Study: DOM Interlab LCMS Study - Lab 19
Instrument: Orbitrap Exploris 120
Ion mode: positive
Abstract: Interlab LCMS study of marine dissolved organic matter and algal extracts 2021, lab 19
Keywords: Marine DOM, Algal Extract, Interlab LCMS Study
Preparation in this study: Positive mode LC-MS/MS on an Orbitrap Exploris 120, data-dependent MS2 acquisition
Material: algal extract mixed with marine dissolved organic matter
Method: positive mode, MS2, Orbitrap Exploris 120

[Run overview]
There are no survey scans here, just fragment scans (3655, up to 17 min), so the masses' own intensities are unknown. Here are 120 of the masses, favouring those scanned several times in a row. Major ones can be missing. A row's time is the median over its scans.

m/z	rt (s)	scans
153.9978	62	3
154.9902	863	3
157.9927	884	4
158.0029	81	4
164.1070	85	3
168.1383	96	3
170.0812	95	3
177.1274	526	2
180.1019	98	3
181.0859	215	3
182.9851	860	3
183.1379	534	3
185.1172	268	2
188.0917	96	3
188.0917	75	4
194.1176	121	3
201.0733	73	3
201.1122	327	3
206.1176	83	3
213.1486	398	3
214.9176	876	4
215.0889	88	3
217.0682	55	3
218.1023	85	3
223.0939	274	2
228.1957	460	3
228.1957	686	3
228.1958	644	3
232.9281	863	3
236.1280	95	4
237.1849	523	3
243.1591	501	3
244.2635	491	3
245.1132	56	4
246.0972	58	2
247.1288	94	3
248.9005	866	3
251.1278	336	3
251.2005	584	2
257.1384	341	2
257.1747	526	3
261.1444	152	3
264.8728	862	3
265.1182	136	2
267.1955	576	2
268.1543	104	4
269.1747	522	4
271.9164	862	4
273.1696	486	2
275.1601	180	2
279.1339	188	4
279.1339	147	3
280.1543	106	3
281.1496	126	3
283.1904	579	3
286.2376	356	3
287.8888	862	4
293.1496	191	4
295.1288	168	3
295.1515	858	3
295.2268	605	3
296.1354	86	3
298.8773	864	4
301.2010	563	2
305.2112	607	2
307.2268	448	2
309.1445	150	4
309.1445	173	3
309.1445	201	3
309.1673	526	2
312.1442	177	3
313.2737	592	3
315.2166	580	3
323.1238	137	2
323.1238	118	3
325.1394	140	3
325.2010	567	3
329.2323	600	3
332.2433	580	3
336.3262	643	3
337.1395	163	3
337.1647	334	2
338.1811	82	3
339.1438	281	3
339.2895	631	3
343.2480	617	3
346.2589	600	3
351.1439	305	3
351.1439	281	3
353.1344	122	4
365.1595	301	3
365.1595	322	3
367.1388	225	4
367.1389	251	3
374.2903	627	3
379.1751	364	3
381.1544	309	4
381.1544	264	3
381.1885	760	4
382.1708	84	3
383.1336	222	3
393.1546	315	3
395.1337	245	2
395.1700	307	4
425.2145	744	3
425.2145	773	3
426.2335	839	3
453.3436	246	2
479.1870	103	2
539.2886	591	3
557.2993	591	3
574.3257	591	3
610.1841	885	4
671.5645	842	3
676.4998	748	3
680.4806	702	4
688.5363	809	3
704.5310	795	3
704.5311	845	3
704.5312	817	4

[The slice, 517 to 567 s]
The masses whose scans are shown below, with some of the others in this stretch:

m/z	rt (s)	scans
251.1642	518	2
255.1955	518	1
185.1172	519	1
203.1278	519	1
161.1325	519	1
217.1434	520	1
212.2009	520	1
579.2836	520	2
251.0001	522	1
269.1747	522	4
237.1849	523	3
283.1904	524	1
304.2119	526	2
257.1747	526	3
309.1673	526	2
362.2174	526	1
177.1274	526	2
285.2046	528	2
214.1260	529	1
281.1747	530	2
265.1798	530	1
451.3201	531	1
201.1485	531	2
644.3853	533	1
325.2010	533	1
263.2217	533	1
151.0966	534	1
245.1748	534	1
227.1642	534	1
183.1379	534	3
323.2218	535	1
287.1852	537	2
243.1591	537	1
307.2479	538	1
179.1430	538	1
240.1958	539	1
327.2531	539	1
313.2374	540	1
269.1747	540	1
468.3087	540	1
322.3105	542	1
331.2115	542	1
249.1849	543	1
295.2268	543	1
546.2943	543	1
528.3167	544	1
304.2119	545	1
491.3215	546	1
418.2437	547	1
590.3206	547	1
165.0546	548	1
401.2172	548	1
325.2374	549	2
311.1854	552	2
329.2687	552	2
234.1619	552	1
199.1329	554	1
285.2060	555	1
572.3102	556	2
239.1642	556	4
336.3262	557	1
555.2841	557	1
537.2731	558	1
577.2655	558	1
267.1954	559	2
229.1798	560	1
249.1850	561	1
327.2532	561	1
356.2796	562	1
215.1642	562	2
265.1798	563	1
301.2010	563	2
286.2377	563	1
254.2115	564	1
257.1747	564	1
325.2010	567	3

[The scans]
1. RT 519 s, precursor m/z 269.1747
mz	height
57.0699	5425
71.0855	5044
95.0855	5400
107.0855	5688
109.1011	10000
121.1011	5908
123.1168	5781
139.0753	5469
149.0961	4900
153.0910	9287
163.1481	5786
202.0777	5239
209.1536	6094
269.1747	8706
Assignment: C15H25O4+; most likely C15H24O4 as [M+H]+. No structure assigned. Confidence 0.80.
Assigned peaks: 269.1747 C15H25O4+ (precursor) | 209.1536 C13H21O2+ | 163.1481 C12H19+ | 153.0910 C9H13O2+ | 149.0961 C10H13O+ | 139.0753 C8H11O2+ | 123.1168 C9H15+ | 109.1011 C8H13+ | 107.0855 C8H11+ | 95.0855 C7H11+ | 71.0855 C5H11+ | 57.0699 C4H9+

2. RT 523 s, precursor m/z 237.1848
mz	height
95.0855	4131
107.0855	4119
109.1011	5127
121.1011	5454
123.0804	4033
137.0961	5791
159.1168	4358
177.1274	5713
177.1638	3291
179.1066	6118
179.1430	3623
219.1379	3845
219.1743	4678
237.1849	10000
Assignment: The ion is C15H25O2+. Confidence 1.00.
Assigned peaks: 237.1849 C15H25O2+ (precursor) | 219.1743 C15H23O+ | 179.1430 C12H19O+ | 179.1066 C11H15O2+ | 177.1638 C13H21+ | 177.1274 C12H17O+ | 159.1168 C12H15+ | 109.1011 C8H13+ | 107.0855 C8H11+ | 95.0855 C7H11+

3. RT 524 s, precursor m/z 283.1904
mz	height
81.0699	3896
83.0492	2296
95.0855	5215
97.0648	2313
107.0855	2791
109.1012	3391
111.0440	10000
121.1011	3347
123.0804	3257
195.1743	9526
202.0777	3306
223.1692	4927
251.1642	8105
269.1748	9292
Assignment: C16H27O4+; most likely C16H26O4 as [M+H]+. No structure assigned. Confidence 0.87.
Assigned peaks: 269.1748 C15H25O4+ | 251.1642 C15H23O3+ | 223.1692 C14H23O2+ | 195.1743 C13H23O+ | 111.0440 C6H7O2+ | 109.1012 C8H13+ | 107.0855 C8H11+ | 97.0648 C6H9O+ | 95.0855 C7H11+ | 83.0492 C5H7O+ | 81.0699 C6H9+

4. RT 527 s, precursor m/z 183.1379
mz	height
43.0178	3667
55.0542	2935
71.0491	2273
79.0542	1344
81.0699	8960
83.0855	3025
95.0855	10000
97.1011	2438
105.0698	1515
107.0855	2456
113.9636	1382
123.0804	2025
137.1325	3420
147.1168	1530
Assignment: The ion is C11H19O2+. Confidence 1.00.
Assigned peaks: 147.1168 C11H15+ | 137.1325 C10H17+ | 107.0855 C8H11+ | 105.0698 C8H9+ | 97.1011 C7H13+ | 95.0855 C7H11+ | 83.0855 C6H11+ | 81.0699 C6H9+ | 79.0542 C6H7+ | 71.0491 C4H7O+ | 55.0542 C4H7+ | 43.0178 C2H3O+

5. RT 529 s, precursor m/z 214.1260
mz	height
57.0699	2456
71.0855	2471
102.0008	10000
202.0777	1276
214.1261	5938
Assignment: Best structure, with high confidence: Octhilinone, CCCCCCCCn1sccc1=O (C11H19NOS, [M+H]+). Confidence 0.96.
Chance of each structure for C11H19NOS [M+H]+: 0.96 Octhilinone, CCCCCCCCn1sccc1=O | 0.04 not listed
Assigned peaks: 214.1261 C11H20NOS+ (precursor) | 102.0008 C3H4NOS+ | 71.0855 C5H11+ (*CCCCC) | 57.0699 C4H9+ (*CCCC)

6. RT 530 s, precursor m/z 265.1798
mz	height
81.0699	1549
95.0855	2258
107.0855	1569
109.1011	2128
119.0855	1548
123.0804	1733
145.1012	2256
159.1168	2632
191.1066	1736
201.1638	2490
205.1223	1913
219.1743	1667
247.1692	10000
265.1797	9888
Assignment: The ion is C16H25O3+. Confidence 1.00.
Assigned peaks: 265.1797 C16H25O3+ (precursor) | 247.1692 C16H23O2+ | 219.1743 C15H23O+ | 205.1223 C13H17O2+ | 201.1638 C15H21+ | 191.1066 C12H15O2+ | 159.1168 C12H15+ | 145.1012 C11H13+ | 119.0855 C9H11+ | 109.1011 C8H13+ | 107.0855 C8H11+ | 95.0855 C7H11+ | 81.0699 C6H9+

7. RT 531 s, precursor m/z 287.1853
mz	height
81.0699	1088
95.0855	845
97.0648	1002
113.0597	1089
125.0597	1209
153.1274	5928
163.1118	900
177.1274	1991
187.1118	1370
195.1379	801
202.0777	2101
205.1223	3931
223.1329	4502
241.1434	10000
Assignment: C15H27O5+; most likely C15H26O5 as [M+H]+. No structure assigned. Confidence 0.99.
Assigned peaks: 241.1434 C13H21O4+ | 223.1329 C13H19O3+ | 205.1223 C13H17O2+ | 195.1379 C12H19O2+ | 187.1118 C13H15O+ | 177.1274 C12H17O+ | 153.1274 C10H17O+ | 125.0597 C7H9O2+ | 113.0597 C6H9O2+ | 97.0648 C6H9O+ | 95.0855 C7H11+ | 81.0699 C6H9+

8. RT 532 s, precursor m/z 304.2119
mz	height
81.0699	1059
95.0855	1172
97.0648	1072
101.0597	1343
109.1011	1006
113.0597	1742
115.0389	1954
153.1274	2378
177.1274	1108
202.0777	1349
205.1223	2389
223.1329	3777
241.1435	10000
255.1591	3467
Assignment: C15H30NO5+; most likely C15H26O5 as [M+NH4]+. No structure assigned. Confidence 0.94.
Assigned peaks: 255.1591 C14H23O4+ | 241.1435 C13H21O4+ | 223.1329 C13H19O3+ | 205.1223 C13H17O2+ | 177.1274 C12H17O+ | 153.1274 C10H17O+ | 115.0389 C5H7O3+ | 113.0597 C6H9O2+ | 109.1011 C8H13+ | 101.0597 C5H9O2+ | 97.0648 C6H9O+ | 95.0855 C7H11+ | 81.0699 C6H9+

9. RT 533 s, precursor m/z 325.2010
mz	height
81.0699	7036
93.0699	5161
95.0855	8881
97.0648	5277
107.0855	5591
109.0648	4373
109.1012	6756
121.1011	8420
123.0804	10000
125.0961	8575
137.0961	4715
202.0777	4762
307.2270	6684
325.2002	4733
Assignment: Tentative composition C18H29O5+. Confidence 0.76.
Assigned peaks: 325.2002 C18H29O5+ (precursor) | 125.0961 C8H13O+ | 109.1012 C8H13+ | 109.0648 C7H9O+ | 107.0855 C8H11+ | 97.0648 C6H9O+ | 95.0855 C7H11+ | 93.0699 C7H9+ | 81.0699 C6H9+

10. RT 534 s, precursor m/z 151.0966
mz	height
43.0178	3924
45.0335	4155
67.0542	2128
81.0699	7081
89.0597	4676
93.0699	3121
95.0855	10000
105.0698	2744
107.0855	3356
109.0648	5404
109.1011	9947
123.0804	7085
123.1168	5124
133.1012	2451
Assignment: C6H15O4+; most likely C6H14O4 as [M+H]+. No structure assigned.

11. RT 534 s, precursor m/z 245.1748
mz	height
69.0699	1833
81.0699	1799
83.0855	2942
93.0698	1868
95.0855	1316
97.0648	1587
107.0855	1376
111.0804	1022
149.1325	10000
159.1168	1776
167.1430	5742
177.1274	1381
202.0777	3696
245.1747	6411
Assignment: C13H25O4+; most likely C13H24O4 as [M+H]+. No structure assigned. Confidence 0.98.
Chance of each structure for C13H24O4 [M+H]+: 0.08 12-methoxy-12-oxododecanoic acid, COC(=O)CCCCCCCCCCC(=O)O | 0.03 Brassylic acid, O=C(O)CCCCCCCCCCCC(=O)O | 0.89 not listed
Assigned peaks: 245.1747 C13H25O4+ (precursor) | 177.1274 C12H17O+ | 167.1430 C11H19O+ | 159.1168 C12H15+ | 149.1325 C11H17+ | 111.0804 C7H11O+ | 107.0855 C8H11+ | 97.0648 C6H9O+ | 95.0855 C7H11+ | 93.0698 C7H9+ | 83.0855 C6H11+ | 81.0699 C6H9+ | 69.0699 C5H9+

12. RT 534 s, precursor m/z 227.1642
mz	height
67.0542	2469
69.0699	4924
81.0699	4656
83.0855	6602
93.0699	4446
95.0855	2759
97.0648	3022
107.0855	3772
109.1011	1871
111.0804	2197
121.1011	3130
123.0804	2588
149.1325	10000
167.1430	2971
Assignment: Appears at about the same time as scan 11, and together they fit one molecule, C13H24O4, as [M+H]+ there and [M+H-H2O]+ here. So this ion is probably C13H23O3+.
Assigned peaks: 167.1430 C11H19O+ | 149.1325 C11H17+ | 111.0804 C7H11O+ | 109.1011 C8H13+ | 107.0855 C8H11+ | 97.0648 C6H9O+ | 95.0855 C7H11+ | 93.0699 C7H9+ | 83.0855 C6H11+ | 81.0699 C6H9+ | 69.0699 C5H9+ | 67.0542 C5H7+

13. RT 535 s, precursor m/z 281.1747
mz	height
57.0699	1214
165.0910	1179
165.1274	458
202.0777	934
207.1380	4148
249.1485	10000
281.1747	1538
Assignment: The ion is C16H25O4+. Confidence 1.00.
Assigned peaks: 281.1747 C16H25O4+ (precursor) | 249.1485 C15H21O3+ | 207.1380 C13H19O2+ | 165.1274 C11H17O+ | 165.0910 C10H13O2+ | 57.0699 C4H9+

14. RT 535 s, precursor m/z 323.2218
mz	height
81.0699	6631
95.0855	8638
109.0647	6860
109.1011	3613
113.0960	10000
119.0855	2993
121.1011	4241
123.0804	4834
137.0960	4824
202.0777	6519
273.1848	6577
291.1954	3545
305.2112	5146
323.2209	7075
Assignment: The ion is C19H31O4+. Confidence 1.00.
Assigned peaks: 323.2209 C19H31O4+ (precursor) | 305.2112 C19H29O3+ | 291.1954 C18H27O3+ | 273.1848 C18H25O2+ | 119.0855 C9H11+ | 113.0960 C7H13O+ | 109.1011 C8H13+ | 109.0647 C7H9O+ | 95.0855 C7H11+ | 81.0699 C6H9+

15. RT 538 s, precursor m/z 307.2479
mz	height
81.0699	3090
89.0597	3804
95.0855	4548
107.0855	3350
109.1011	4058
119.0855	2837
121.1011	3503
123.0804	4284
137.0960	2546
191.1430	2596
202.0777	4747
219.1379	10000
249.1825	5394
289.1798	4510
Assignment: C16H35O5+; most likely C16H34O5 as [M+H]+. No structure assigned. A better scan would help confirm this. Confidence 0.92.
Chance of each structure for C16H34O5 [M+H]+: 0.12 CCCCCCCCOCCOCCOCCOCCO | 0.88 not listed
Assigned peaks: 191.1430 C13H19O+ | 119.0855 C9H11+ | 109.1011 C8H13+ | 107.0855 C8H11+ | 95.0855 C7H11+ | 89.0597 C4H9O2+ | 81.0699 C6H9+

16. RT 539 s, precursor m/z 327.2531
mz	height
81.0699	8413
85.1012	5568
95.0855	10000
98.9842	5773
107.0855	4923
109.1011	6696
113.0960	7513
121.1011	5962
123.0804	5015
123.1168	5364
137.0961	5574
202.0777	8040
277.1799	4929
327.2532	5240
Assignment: C19H35O4+; most likely C19H34O4 as [M+H]+. No structure assigned. Confidence 0.92.
Assigned peaks: 327.2532 C19H35O4+ (precursor) | 123.1168 C9H15+ | 113.0960 C7H13O+ | 109.1011 C8H13+ | 107.0855 C8H11+ | 95.0855 C7H11+ | 85.1012 C6H13+ | 81.0699 C6H9+

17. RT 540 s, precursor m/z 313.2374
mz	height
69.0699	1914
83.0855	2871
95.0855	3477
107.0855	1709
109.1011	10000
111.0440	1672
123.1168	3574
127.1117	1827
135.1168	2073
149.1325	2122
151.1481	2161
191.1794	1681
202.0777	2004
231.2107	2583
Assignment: The ion is C18H33O4+. Confidence 1.00.
Assigned peaks: 231.2107 C17H27+ | 191.1794 C14H23+ | 151.1481 C11H19+ | 149.1325 C11H17+ | 135.1168 C10H15+ | 127.1117 C8H15O+ | 123.1168 C9H15+ | 111.0440 C6H7O2+ | 109.1011 C8H13+ | 107.0855 C8H11+ | 95.0855 C7H11+ | 83.0855 C6H11+ | 69.0699 C5H9+

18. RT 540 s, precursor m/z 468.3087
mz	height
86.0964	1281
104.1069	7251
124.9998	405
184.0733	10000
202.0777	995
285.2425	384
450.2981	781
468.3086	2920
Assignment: Level 3: LPC 14:0 | C22H46NO7P | [M+H]+. The spectrum gives chain length, not branching or attachment site.
Assigned peaks: 468.3086 C22H47NO7P+ (precursor) | 450.2981 C22H45NO6P+ | 184.0733 C5H15NO4P+ | 124.9998 C2H6O4P+ | 104.1069 C5H14NO+ | 86.0964 C5H12N+

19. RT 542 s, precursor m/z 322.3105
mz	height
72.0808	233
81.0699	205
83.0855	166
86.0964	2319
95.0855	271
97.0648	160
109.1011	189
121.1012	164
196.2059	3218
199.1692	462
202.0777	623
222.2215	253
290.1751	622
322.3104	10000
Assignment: Tentative composition C21H40NO+. Another ion of the same compound would help confirm this. Confidence 0.64.
Assigned peaks: 322.3104 C21H40NO+ (precursor) | 222.2215 C15H28N+ | 196.2059 C13H26N+ | 109.1011 C8H13+ | 97.0648 C6H9O+ | 95.0855 C7H11+ | 86.0964 C5H12N+ | 83.0855 C6H11+ | 81.0699 C6H9+ | 72.0808 C4H10N+

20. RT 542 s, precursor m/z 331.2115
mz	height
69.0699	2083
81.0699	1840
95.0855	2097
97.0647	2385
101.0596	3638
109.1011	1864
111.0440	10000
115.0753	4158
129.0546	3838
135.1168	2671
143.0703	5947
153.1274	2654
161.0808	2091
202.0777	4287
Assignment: C17H31O6+; most likely C17H30O6 as [M+H]+. No structure assigned. Confidence 0.95.
Assigned peaks: 161.0808 C7H13O4+ | 153.1274 C10H17O+ | 143.0703 C7H11O3+ | 135.1168 C10H15+ | 129.0546 C6H9O3+ | 115.0753 C6H11O2+ | 111.0440 C6H7O2+ | 109.1011 C8H13+ | 101.0596 C5H9O2+ | 97.0647 C6H9O+ | 95.0855 C7H11+ | 81.0699 C6H9+ | 69.0699 C5H9+

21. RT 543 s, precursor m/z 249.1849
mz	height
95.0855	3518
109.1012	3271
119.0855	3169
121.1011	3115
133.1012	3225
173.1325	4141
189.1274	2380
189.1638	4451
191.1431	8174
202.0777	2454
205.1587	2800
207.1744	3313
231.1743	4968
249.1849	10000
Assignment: The ion is C16H25O2+. Confidence 1.00.
Assigned peaks: 249.1849 C16H25O2+ (precursor) | 231.1743 C16H23O+ | 207.1744 C14H23O+ | 205.1587 C14H21O+ | 191.1431 C13H19O+ | 189.1638 C14H21+ | 189.1274 C13H17O+ | 173.1325 C13H17+ | 133.1012 C10H13+ | 119.0855 C9H11+ | 109.1012 C8H13+ | 95.0855 C7H11+

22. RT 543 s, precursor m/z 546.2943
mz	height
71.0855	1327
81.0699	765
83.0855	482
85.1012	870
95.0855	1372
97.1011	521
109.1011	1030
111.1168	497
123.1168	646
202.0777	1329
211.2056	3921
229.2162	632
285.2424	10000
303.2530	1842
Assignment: Tentatively the lipid SQMG 14:0 (C23H44O11S, [M+NH4]+). Confidence 0.66.
Assigned peaks: 303.2530 C17H35O4+ | 285.2424 C17H33O3+ | 229.2162 C14H29O2+ | 211.2056 C14H27O+ | 123.1168 C9H15+ | 111.1168 C8H15+ | 109.1011 C8H13+ | 97.1011 C7H13+ | 95.0855 C7H11+ | 85.1012 C6H13+ | 83.0855 C6H11+ | 81.0699 C6H9+ | 71.0855 C5H11+

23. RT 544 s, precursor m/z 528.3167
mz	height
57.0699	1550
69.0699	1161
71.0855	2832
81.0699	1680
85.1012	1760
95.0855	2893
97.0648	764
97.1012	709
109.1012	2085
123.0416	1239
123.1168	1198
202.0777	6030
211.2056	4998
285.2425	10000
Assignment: Low-mass fragments fit 123.1168 C9H15+, 109.1012 C8H13+, 97.1012 C7H13+, 97.0648 C6H9O+, 95.0855 C7H11+, 85.1012 C6H13+, 81.0699 C6H9+, 71.0855 C5H11+, 69.0699 C5H9+, 57.0699 C4H9+. Formula: undetermined. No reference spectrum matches.

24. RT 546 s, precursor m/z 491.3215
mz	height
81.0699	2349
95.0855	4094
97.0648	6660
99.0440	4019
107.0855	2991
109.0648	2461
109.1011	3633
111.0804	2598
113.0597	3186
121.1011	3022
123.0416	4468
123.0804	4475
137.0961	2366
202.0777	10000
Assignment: Low-mass fragments fit 113.0597 C6H9O2+, 111.0804 C7H11O+, 109.1011 C8H13+, 109.0648 C7H9O+, 107.0855 C8H11+, 99.0440 C5H7O2+, 97.0648 C6H9O+, 95.0855 C7H11+, 81.0699 C6H9+. Formula: undetermined. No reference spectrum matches.

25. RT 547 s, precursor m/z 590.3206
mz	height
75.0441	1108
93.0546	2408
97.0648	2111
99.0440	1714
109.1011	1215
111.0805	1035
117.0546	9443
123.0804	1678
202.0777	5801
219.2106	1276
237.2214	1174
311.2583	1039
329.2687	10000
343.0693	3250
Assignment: C25H52NO12S+; most likely C25H48O12S as [M+NH4]+. No structure assigned. Confidence 0.88.
Assigned peaks: 329.2687 C19H37O4+ | 311.2583 C19H35O3+ | 237.2214 C16H29O+ | 219.2106 C16H27+ | 117.0546 C5H9O3+ | 111.0805 C7H11O+ | 109.1011 C8H13+ | 99.0440 C5H7O2+ | 97.0648 C6H9O+ | 93.0546 C3H9O3+ | 75.0441 C3H7O2+

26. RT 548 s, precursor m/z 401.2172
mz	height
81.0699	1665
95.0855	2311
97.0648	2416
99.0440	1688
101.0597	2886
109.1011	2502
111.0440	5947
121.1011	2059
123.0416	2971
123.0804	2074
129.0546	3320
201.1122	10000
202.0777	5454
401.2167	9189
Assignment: Tentative composition C20H33O8+. Confidence 0.72.
Assigned peaks: 401.2167 C20H33O8+ (precursor) | 201.1122 C10H17O4+ | 129.0546 C6H9O3+ | 111.0440 C6H7O2+ | 109.1011 C8H13+ | 101.0597 C5H9O2+ | 99.0440 C5H7O2+ | 97.0648 C6H9O+ | 95.0855 C7H11+ | 81.0699 C6H9+

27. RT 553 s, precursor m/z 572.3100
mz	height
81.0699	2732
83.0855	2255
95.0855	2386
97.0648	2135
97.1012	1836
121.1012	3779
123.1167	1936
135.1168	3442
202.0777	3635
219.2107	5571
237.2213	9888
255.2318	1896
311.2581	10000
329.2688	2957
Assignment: Probably SQMG 16:1, C25H46O11S, as [M+NH4]+. Confidence 0.77.
Assigned peaks: 329.2688 C19H37O4+ | 311.2581 C19H35O3+ | 255.2318 C16H31O2+ | 237.2213 C16H29O+ | 219.2107 C16H27+ | 135.1168 C10H15+ | 123.1167 C9H15+ | 97.1012 C7H13+ | 97.0648 C6H9O+ | 95.0855 C7H11+ | 83.0855 C6H11+ | 81.0699 C6H9+

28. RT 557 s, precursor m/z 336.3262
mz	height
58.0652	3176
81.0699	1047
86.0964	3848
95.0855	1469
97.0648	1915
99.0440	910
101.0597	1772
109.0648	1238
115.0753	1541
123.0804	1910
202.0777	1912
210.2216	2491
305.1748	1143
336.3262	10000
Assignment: Low-mass fragments fit 115.0753 C6H11O2+, 109.0648 C7H9O+, 101.0597 C5H9O2+, 99.0440 C5H7O2+, 97.0648 C6H9O+, 95.0855 C7H11+, 86.0964 C5H12N+, 81.0699 C6H9+, 58.0652 C3H8N+. Candidate ion formulas, none certain: C22H42NO+ 0.24. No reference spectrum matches.

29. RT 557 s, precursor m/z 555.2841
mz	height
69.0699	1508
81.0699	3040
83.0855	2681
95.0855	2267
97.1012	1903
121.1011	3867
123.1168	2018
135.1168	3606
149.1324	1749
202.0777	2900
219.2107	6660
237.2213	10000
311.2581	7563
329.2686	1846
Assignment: Elutes with scan 27, and together they fit one molecule, C25H46O11S, as [M+NH4]+ there and [M+H]+ here. The ion is then C25H47O11S+.
Assigned peaks: 329.2686 C19H37O4+ | 311.2581 C19H35O3+ | 237.2213 C16H29O+ | 219.2107 C16H27+ | 149.1324 C11H17+ | 135.1168 C10H15+ | 123.1168 C9H15+ | 97.1012 C7H13+ | 95.0855 C7H11+ | 83.0855 C6H11+ | 81.0699 C6H9+ | 69.0699 C5H9+

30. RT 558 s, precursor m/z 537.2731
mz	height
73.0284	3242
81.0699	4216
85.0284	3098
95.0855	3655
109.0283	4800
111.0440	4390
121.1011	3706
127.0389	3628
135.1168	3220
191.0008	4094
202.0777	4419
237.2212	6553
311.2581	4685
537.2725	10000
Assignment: Comes out with scan 27, and together they fit one molecule, C25H46O11S, as [M+NH4]+ there and [M+H-H2O]+ here. So this ion is probably C25H45O10S+.
Assigned peaks: 537.2725 C25H45O10S+ (precursor) | 311.2581 C19H35O3+ | 237.2212 C16H29O+ | 191.0008 C6H7O5S+ | 135.1168 C10H15+ | 127.0389 C6H7O3+ | 111.0440 C6H7O2+ | 109.0283 C6H5O2+ | 95.0855 C7H11+ | 85.0284 C4H5O2+ | 81.0699 C6H9+ | 73.0284 C3H5O2+

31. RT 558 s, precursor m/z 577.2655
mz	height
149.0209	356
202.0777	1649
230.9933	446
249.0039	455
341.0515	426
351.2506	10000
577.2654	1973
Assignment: Elutes with scan 27, and the two masses fit one molecule, C25H46O11S, as [M+NH4]+ there and [M+Na]+ here. The ion is then C25H46NaO11S+.
Assigned peaks: 577.2654 C25H46NaO11S+ (precursor) | 351.2506 C19H36NaO4+ | 341.0515 C9H18NaO10S+ | 249.0039 C6H10NaO7S+

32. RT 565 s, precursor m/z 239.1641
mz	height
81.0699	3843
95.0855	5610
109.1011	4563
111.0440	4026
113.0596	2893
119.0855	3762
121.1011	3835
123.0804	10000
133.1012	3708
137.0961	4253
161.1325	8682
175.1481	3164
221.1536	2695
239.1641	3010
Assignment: Level 3: related to the [M+H]+ ion of Walleminone, C=C1CC(O)C(O)C(C)C(=O)CC2C1CC2(C)C, with -CH2 (-14.0157 Da). Likely C14H22O3, observed as [M+H]+. The scaffold is a hypothesis.
Assigned peaks: 239.1641 C14H23O3+ (precursor) | 221.1536 C14H21O2+ | 175.1481 C13H19+ | 161.1325 C12H17+ | 133.1012 C10H13+ | 119.0855 C9H11+ | 111.0440 C6H7O2+ | 109.1011 C8H13+ | 95.0855 C7H11+ | 81.0699 C6H9+

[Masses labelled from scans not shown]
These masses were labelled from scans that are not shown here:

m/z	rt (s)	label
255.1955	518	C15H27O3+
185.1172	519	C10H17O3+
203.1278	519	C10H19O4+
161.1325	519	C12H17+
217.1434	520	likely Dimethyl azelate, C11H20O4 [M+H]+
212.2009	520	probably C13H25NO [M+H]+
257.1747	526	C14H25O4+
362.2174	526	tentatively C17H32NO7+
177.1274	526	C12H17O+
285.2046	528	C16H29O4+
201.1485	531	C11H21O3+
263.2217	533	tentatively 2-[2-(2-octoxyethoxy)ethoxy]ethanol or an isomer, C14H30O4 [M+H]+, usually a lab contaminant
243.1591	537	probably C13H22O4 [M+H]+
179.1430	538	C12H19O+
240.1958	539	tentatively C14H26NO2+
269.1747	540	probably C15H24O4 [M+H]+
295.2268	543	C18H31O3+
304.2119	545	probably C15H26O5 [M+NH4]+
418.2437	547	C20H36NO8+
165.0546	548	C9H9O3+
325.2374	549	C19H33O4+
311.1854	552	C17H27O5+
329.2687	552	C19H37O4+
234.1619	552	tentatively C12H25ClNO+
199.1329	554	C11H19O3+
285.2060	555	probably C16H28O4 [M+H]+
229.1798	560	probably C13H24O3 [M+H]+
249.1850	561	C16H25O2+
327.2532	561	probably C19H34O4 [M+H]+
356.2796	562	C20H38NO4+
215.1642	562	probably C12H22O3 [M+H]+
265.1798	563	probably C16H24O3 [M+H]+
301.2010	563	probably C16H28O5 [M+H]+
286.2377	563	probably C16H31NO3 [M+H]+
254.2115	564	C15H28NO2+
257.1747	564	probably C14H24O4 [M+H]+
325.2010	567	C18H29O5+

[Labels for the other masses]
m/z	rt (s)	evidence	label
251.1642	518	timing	probably [M+H-H2O]+ of the molecule that gives 269.1747 (C15H24O4)
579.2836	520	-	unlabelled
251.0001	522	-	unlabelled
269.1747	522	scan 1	probably C15H24O4 [M+H]+
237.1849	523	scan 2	C15H25O2+
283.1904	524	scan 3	probably C16H26O4 [M+H]+
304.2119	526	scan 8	probably C15H26O5 [M+NH4]+
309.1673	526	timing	probably [M+Na]+ of the molecule that gives 304.2119 (C15H26O5)
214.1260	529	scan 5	Octhilinone, C11H19NOS [M+H]+, usually a lab contaminant
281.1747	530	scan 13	C16H25O4+
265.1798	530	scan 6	C16H25O3+
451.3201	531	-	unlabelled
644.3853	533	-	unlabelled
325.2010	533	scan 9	tentatively C18H29O5+
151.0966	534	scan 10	probably C6H14O4 [M+H]+
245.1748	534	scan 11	probably C13H24O4 [M+H]+
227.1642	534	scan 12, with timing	probably [M+H-H2O]+ of the molecule that gives 245.1748 (C13H24O4)
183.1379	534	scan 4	C11H19O2+
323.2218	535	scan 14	C19H31O4+
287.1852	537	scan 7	probably C15H26O5 [M+H]+
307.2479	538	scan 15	probably C16H34O5 [M+H]+
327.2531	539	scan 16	probably C19H34O4 [M+H]+
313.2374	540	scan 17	C18H33O4+
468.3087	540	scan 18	LPC 14:0, C22H46NO7P [M+H]+
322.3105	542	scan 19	tentatively C21H40NO+
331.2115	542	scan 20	probably C17H30O6 [M+H]+
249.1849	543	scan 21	C16H25O2+
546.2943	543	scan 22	tentatively SQMG 14:0, C23H44O11S [M+NH4]+
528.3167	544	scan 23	unlabelled
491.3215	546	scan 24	unlabelled
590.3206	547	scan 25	probably C25H48O12S [M+NH4]+
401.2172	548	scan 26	tentatively C20H33O8+
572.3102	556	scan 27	likely SQMG 16:1, C25H46O11S [M+NH4]+
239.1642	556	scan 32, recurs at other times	probably C14H22O3 [M+H]+ (perhaps background, or a peak's tail)
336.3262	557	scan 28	unlabelled
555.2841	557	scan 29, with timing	probably [M+H]+ of the molecule that gives 572.3102 (likely SQMG 16:1)
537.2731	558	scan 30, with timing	probably [M+H-H2O]+ of the molecule that gives 572.3102 (likely SQMG 16:1)
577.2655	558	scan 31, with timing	probably [M+Na]+ of the molecule that gives 572.3102 (likely SQMG 16:1)
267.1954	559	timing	probably [M+H-H2O]+ of the molecule that gives 285.2060 (C16H28O4)

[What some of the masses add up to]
- At 522 s, 2 masses probably come from one molecule, C15H24O4: 269.1747 [M+H]+ and 251.1642 [M+H-H2O]+.
- At 526 s, 2 masses probably come from one molecule, C15H26O5: 304.2119 [M+NH4]+ and 309.1673 [M+Na]+.
- At 534 s, 2 masses probably come from one molecule, C13H24O4: 245.1748 [M+H]+ and 227.1642 [M+H-H2O]+.
- At 555 s, 2 masses probably come from one molecule, C16H28O4: 285.2060 [M+H]+ and 267.1954 [M+H-H2O]+.
- At 556 s, 4 masses probably come from one molecule, likely SQMG 16:1 (C25H46O11S): 572.3102 [M+NH4]+, 555.2841 [M+H]+, 577.2655 [M+Na]+ and 537.2731 [M+H-H2O]+.